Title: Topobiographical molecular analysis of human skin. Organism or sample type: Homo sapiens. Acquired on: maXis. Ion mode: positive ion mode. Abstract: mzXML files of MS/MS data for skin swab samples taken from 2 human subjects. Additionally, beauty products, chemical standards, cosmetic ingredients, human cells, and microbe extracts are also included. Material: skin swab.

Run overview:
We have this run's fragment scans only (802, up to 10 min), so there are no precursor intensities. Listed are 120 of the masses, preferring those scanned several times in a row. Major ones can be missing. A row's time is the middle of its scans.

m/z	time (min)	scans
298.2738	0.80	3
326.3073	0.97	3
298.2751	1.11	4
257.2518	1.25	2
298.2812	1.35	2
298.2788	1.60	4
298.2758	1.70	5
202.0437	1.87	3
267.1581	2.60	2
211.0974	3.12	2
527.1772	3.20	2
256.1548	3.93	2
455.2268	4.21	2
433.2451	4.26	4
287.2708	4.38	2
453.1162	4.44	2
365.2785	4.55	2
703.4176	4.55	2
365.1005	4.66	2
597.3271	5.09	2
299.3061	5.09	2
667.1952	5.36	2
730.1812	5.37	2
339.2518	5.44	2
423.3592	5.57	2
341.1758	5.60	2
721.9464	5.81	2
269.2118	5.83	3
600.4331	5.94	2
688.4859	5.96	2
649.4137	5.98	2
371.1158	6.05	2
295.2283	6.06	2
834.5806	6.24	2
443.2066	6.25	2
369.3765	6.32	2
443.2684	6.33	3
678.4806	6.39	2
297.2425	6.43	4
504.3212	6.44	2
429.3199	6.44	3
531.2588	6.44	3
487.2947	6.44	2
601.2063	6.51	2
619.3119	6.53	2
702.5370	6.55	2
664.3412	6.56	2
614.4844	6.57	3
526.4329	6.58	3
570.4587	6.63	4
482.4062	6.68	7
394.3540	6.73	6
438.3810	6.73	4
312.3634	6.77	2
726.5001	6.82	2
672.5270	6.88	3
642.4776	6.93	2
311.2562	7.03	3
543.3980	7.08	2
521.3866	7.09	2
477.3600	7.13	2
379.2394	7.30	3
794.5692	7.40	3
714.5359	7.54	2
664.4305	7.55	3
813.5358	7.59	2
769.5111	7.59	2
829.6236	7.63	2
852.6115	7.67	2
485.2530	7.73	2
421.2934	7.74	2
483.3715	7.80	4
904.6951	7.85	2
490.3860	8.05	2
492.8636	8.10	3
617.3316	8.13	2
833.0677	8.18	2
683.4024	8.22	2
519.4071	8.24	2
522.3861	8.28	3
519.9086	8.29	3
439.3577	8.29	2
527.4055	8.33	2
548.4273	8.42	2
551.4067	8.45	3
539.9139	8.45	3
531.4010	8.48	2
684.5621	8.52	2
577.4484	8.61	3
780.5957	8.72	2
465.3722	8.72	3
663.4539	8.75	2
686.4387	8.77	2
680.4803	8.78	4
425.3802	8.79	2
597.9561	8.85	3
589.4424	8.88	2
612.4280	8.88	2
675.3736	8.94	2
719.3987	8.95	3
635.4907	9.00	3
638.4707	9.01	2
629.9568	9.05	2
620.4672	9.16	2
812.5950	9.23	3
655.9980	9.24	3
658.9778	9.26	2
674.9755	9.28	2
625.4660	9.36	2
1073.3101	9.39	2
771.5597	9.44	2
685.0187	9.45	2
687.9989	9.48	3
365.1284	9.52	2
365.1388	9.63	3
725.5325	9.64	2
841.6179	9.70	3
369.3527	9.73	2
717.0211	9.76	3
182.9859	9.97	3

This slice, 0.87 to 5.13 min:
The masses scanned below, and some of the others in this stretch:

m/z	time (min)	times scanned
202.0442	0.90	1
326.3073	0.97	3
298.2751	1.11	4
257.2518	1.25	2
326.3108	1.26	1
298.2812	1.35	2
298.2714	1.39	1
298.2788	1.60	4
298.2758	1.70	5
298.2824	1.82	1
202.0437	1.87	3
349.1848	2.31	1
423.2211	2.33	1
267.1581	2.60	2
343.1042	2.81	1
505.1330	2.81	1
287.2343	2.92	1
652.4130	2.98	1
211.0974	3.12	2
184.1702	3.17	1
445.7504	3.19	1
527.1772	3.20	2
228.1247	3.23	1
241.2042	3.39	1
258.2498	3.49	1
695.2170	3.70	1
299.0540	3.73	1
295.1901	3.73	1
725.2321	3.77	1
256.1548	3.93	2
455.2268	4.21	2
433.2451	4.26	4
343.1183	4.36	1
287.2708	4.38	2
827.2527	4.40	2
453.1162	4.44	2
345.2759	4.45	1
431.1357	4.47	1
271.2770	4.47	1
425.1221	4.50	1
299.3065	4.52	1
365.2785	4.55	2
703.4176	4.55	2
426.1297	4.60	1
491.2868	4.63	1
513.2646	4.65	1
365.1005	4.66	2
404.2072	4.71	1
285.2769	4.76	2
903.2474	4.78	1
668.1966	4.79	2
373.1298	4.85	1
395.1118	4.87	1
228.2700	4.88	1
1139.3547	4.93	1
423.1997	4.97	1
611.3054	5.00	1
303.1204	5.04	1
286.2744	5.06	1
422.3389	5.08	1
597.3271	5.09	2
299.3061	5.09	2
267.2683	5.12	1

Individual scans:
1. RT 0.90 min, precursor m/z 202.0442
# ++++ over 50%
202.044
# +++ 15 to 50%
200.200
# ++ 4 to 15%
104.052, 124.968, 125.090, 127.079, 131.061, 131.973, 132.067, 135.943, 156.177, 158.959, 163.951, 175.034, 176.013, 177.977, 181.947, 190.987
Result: Tentative composition C10H8N3S+.

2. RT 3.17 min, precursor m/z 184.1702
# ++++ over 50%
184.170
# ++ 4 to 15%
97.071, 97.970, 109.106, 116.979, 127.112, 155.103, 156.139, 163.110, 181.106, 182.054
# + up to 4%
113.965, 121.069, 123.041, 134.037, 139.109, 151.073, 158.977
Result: Tentative composition C11H22NO+.

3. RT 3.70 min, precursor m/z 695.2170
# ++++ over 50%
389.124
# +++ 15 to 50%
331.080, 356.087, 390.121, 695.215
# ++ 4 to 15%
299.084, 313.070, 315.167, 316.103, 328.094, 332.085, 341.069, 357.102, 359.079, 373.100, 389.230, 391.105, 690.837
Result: Tentative composition C32H39O17+.
Peaks:
  m/z 313.070 C17H13O6+
  m/z 315.167 C12H27O9+
  m/z 331.080 C17H15O7+
  m/z 341.069 C11H17O12+
  m/z 357.102 C12H21O12+
  m/z 389.230 C23H33O5+
  m/z 391.105 C12H23O14+
  m/z 695.215 C32H39O17+ (precursor)

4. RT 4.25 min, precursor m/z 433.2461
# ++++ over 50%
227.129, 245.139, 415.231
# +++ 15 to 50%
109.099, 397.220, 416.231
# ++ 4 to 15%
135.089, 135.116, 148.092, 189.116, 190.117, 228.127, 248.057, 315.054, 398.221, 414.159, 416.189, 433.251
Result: Tentative composition C21H37O9+.
Peaks:
  m/z 109.099 C8H13+
  m/z 135.116 C10H15+
  m/z 227.129 C12H19O4+
  m/z 245.139 C12H21O5+
  m/z 397.220 C21H33O7+ (2 H2O lost)
  m/z 415.231 C21H35O8+ (H2O lost)

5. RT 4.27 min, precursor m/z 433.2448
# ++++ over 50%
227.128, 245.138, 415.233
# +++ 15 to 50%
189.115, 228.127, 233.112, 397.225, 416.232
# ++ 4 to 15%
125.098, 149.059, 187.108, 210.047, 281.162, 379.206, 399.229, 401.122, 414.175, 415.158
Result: Tentative composition C21H37O9+.
Peaks:
  m/z 149.059 C9H9O2+
  m/z 227.128 C12H19O4+
  m/z 245.138 C12H21O5+
  m/z 379.206 C21H31O6+ (3 H2O lost)
  m/z 415.233 C21H35O8+ (H2O lost)

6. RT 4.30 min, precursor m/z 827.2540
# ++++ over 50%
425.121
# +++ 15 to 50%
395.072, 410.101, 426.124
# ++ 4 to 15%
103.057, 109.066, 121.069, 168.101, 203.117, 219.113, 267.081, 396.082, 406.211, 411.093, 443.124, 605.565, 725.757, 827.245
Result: Tentative composition C42H44NaO16+. This ion alone may not settle the call.
Peaks:
  m/z 109.066 C7H9O+
  m/z 827.245 C42H44NaO16+ (precursor)

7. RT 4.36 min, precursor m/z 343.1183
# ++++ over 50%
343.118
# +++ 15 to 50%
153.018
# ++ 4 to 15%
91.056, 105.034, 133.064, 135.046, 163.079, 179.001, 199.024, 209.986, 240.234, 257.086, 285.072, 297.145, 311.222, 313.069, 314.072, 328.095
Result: [M+H]+ of C19H18O6; probably 6-Demethoxytangeretin, COc1ccc(-c2cc(=O)c3c(OC)cc(OC)c(OC)c3o2)cc1 or a near isomer.

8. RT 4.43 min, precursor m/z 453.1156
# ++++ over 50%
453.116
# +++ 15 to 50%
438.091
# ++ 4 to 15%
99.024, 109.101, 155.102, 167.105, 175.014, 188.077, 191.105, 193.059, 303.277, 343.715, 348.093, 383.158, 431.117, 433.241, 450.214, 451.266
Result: Tentative composition C22H22NaO9+.

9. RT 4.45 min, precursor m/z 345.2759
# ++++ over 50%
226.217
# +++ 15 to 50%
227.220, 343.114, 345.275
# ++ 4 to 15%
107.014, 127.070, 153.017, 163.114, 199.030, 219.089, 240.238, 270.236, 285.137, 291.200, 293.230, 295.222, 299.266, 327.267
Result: Tentative composition C18H37N2O4+. This scan alone may not settle the call.
Structure candidates for C18H36N2O4 [M+H]+, most likely first:
  CCCCCCCCCCCC(=O)NCCN(CCO)CC(=O)O, p=0.28
  N-[2-[2-(2-amino-2-oxoethoxy)ethoxy]ethyl]dodecanamide, CCCCCCCCCCCC(=O)NCCOCCOCC(N)=O, p=0.03
  none of these, p=0.69
Peaks:
  m/z 226.217 C14H28NO+
  m/z 299.266 C17H35N2O2+ (CH2O2 lost)
  m/z 345.275 C18H37N2O4+ (precursor)

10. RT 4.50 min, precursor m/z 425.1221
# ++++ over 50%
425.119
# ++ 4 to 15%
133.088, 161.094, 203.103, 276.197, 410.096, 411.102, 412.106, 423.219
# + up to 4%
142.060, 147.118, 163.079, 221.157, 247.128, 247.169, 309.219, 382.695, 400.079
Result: Tentative composition C21H22NaO8+. This scan alone may not settle the call.

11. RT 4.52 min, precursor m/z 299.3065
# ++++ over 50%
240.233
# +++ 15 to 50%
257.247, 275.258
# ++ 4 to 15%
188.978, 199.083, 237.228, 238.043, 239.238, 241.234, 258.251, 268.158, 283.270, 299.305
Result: Likely formula C18H39N2O ([M]+, ion C18H39N2O+).
Peaks:
  m/z 239.238 C16H31O+ (C2H8N2 lost)
  m/z 240.233 C15H30NO+ (C3H9N lost)
  m/z 283.270 C17H35N2O+ (CH4 lost)
  m/z 299.305 C18H39N2O+ (precursor)

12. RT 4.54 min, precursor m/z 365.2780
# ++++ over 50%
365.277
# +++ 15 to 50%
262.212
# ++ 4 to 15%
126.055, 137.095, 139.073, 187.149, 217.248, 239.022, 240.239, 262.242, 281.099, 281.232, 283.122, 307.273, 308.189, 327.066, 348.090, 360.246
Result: Lauramidopropyl betaine, CCCCCCCCCCCC(=O)NCCC[N+](C)(C)CC(=O)[O-] or a close isomer (C19H38N2O3, [M+Na]+). This scan alone may not settle the call.
Peaks:
  m/z 126.055 C6H8NO2+
  m/z 187.149 C14H19+
  m/z 365.277 C19H38N2NaO3+ (precursor)

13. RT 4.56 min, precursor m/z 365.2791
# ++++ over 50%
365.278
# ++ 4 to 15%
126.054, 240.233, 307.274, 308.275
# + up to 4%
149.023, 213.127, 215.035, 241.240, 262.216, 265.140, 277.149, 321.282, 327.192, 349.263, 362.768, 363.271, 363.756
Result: [M+Na]+ of C19H38N2O3; a weak lead is Lauramidopropyl betaine, CCCCCCCCCCCC(=O)NCCC[N+](C)(C)CC(=O)[O-] or something close to it. This scan alone may not settle the call.
Peaks:
  m/z 126.054 C6H8NO2+
  m/z 240.233 C15H30NO+
  m/z 321.282 C18H38N2NaO+ (CO2 lost)
  m/z 365.278 C19H38N2NaO3+ (precursor)

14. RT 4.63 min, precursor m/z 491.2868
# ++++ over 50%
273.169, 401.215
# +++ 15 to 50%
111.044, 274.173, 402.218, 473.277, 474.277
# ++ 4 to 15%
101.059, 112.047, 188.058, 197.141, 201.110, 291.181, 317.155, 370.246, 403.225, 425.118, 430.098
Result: Tentatively O=C(CCCCC(=O)OCCCCOC(=O)CCCCC(=O)OCCCCO)OCCCCO (C24H42O10, [M+H]+). Likely class: Carboxylic acids and derivatives.
Structure candidates for C24H42O10 [M+H]+, most likely first:
  O=C(CCCCC(=O)OCCCCOC(=O)CCCCC(=O)OCCCCO)OCCCCO, p=0.61
  none of these, p=0.39
Peaks:
  m/z 101.059 C5H9O2+
  m/z 111.044 C6H7O2+
  m/z 201.110 C10H17O4+
  m/z 273.169 C14H25O5+
  m/z 291.181 C14H27O6+
  m/z 317.155 C15H25O7+
  m/z 401.215 C20H33O8+ (C4H10O2 lost)
  m/z 473.277 C24H41O9+ (H2O lost)

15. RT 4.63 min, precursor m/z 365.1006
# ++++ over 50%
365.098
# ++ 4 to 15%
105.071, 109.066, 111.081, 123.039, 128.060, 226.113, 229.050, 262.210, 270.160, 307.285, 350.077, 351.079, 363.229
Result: Tentative composition C19H18NaO6+. This scan alone may not settle the call.
Peaks:
  m/z 105.071 C8H9+
  m/z 109.066 C7H9O+
  m/z 111.081 C7H11O+
  m/z 123.039 C5H8NaO2+
  m/z 229.050 C13H9O4+
  m/z 365.098 C19H18NaO6+ (precursor)

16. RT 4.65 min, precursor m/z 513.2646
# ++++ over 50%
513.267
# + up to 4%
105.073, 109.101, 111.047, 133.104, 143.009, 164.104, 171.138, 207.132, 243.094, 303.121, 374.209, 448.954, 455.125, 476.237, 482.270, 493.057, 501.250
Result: Ion formula C24H42NaO10+; adduct and structure open. This ion alone may not settle the call.

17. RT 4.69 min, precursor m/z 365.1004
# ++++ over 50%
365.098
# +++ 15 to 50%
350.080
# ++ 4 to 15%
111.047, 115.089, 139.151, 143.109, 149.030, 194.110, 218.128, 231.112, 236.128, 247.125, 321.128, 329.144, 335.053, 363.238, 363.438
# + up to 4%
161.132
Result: Tentative composition C19H18NaO6+.

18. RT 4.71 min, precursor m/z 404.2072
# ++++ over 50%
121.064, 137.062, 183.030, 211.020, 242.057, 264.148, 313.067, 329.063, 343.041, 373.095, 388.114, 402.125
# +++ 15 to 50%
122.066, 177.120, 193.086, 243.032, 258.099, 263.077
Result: Tentative composition C22H30NO6+. This ion alone may not settle the call.

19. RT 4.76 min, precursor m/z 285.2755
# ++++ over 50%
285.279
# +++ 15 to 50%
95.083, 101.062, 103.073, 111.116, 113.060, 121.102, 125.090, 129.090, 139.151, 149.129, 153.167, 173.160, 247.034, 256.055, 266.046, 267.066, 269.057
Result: Tentative composition C18H37O2+. This scan alone may not settle the call. Much of the strong signal is not assigned to this ion.

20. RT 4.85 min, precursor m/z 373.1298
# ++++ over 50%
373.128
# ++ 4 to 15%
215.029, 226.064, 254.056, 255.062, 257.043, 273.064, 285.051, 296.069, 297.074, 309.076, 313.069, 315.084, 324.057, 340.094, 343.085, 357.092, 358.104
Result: [M+H]+ of C20H20O7; probably Tangeritin, COc1ccc(-c2cc(=O)c3c(OC)c(OC)c(OC)c(OC)c3o2)cc1 or a near isomer. This scan alone may not settle the call.
Structure candidates for C20H20O7 [M+H]+, most likely first:
  Tangeritin, COc1ccc(-c2cc(=O)c3c(OC)c(OC)c(OC)c(OC)c3o2)cc1, p=0.23
  none of these, p=0.77
Peaks:
  m/z 255.062 C15H11O4+
  m/z 257.043 C14H9O5+
  m/z 309.076 C18H13O5+
  m/z 313.069 C17H13O6+ (C3H8O lost)
  m/z 315.084 C17H15O6+ (C3H6O lost)
  m/z 357.092 C19H17O7+ (CH4 lost)
  m/z 373.128 C20H21O7+ (precursor)

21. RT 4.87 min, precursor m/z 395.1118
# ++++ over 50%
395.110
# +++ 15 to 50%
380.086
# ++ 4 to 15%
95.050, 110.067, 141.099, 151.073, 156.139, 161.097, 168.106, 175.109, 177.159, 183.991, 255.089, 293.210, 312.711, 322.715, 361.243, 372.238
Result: Comes out with scan 20, and together they fit one molecule, C20H20O7, as [M+H]+ there and [M+Na]+ here. So this ion is probably C20H20NaO7+.

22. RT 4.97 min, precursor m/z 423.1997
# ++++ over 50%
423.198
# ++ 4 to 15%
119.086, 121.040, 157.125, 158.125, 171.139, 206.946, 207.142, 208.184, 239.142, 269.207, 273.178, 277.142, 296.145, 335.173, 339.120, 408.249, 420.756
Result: Ion formula C20H32NaO8+; adduct and structure open. This ion alone may not settle the call.

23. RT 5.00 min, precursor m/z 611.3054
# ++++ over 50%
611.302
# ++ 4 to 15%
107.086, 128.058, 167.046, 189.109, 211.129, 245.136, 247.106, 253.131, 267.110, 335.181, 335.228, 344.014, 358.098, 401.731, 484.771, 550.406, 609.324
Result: Ion formula C29H48NaO12+; adduct and structure open. This ion alone may not settle the call.
Peaks:
  m/z 107.086 C8H11+
  m/z 167.046 C10H8NaO+
  m/z 189.109 C9H17O4+
  m/z 211.129 C10H20NaO3+
  m/z 611.302 C29H48NaO12+ (precursor)

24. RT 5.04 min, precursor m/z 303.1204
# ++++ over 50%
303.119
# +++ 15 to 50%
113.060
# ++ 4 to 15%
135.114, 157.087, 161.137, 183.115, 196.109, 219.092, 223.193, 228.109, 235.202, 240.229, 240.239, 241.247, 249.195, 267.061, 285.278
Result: Tentative composition C15H20NaO5+. This ion alone may not settle the call.

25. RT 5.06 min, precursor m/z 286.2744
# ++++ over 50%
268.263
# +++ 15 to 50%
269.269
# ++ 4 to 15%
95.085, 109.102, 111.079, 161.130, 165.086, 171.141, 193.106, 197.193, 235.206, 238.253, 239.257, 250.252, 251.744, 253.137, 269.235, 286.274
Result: A weak lead: SPB 17:1;O2, C17H35NO2, [M+H]+.
Peaks:
  m/z 95.085 C7H11+
  m/z 109.102 C8H13+
  m/z 111.079 C7H11O+
  m/z 238.253 C16H32N+ (CH4O2 lost)
  m/z 250.252 C17H32N+ (2 H2O lost)
  m/z 268.263 C17H34NO+ (H2O lost)
  m/z 286.274 C17H36NO2+ (precursor)

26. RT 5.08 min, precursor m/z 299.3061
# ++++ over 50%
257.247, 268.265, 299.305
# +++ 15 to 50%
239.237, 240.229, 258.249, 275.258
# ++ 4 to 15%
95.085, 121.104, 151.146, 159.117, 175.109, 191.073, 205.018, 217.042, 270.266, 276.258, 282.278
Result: Tentative composition C18H39N2O+.

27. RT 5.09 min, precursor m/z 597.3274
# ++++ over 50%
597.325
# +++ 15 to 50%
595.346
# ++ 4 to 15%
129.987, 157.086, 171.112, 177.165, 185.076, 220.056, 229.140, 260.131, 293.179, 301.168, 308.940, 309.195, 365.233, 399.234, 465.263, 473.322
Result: Tentative composition C29H50NaO11+. This ion alone may not settle the call.
Peaks:
  m/z 157.086 C8H13O3+
  m/z 177.165 C13H21+
  m/z 185.076 C7H14NaO4+
  m/z 365.233 C21H33O5+
  m/z 473.322 C27H46NaO5+
  m/z 597.325 C29H50NaO11+ (precursor)

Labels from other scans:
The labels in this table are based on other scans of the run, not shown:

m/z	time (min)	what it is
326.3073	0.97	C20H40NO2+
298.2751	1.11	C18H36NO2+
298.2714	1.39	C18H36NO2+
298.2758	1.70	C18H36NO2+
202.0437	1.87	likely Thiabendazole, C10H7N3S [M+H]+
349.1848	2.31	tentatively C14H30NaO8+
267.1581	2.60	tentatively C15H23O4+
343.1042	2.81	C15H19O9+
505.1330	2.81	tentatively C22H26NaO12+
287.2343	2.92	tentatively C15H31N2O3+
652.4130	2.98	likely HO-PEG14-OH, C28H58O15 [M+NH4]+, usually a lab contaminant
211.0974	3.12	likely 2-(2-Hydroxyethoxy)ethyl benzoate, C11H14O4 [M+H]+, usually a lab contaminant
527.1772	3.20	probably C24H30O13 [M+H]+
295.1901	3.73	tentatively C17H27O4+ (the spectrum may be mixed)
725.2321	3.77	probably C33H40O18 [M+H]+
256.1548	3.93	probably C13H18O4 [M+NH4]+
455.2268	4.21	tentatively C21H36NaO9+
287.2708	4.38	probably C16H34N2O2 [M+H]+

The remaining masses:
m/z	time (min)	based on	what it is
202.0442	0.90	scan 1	tentatively C10H8N3S+
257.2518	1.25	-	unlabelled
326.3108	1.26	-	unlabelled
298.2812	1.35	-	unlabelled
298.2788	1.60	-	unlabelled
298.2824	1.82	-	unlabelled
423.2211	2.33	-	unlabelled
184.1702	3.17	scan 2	tentatively C11H22NO+
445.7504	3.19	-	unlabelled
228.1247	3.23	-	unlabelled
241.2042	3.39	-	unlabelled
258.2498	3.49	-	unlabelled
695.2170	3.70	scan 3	tentatively C32H39O17+
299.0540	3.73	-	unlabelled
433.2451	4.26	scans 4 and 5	tentatively C21H37O9+
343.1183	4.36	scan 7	likely 6-Demethoxytangeretin or an isomer, C19H18O6 [M+H]+
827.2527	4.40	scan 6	tentatively C42H44NaO16+
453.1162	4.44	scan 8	tentatively C22H22NaO9+
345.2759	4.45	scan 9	tentatively C18H37N2O4+
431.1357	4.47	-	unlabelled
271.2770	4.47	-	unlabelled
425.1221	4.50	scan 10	tentatively C21H22NaO8+
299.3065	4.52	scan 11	probably C18H39N2O [M]+
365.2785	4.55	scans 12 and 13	likely Lauramidopropyl betaine or an isomer, C19H38N2O3 [M+Na]+, usually a lab contaminant
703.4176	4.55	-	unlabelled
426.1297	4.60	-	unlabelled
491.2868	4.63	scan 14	tentatively O=C(CCCCC(=O)OCCCCOC(=O)CCCCC(=O)OCCCCO)OCCCCO, C24H42O10 [M+H]+, usually a lab contaminant
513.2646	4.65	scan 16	probably C24H42NaO10+
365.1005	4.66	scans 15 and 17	tentatively C19H18NaO6+
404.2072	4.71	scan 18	tentatively C22H30NO6+
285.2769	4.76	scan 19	tentatively C18H37O2+ (the spectrum may be mixed)
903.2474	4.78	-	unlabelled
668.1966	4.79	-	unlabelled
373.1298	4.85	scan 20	likely Tangeritin or an isomer, C20H20O7 [M+H]+
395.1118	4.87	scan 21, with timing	probably [M+Na]+ of the molecule that gives 373.1298 (likely Tangeritin or an isomer)
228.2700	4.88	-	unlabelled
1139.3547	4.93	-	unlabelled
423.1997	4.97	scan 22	probably C20H32NaO8+
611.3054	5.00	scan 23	probably C29H48NaO12+
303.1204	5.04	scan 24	tentatively C15H20NaO5+
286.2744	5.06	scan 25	tentatively SPB 17:1;O2, C17H35NO2 [M+H]+
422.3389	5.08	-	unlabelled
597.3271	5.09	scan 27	tentatively C29H50NaO11+
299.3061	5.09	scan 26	tentatively C18H39N2O+
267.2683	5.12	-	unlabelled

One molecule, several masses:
- At 4.85 min, 2 masses probably come from one molecule, likely Tangeritin or an isomer (C20H20O7): 373.1298 [M+H]+ and 395.1118 [M+Na]+.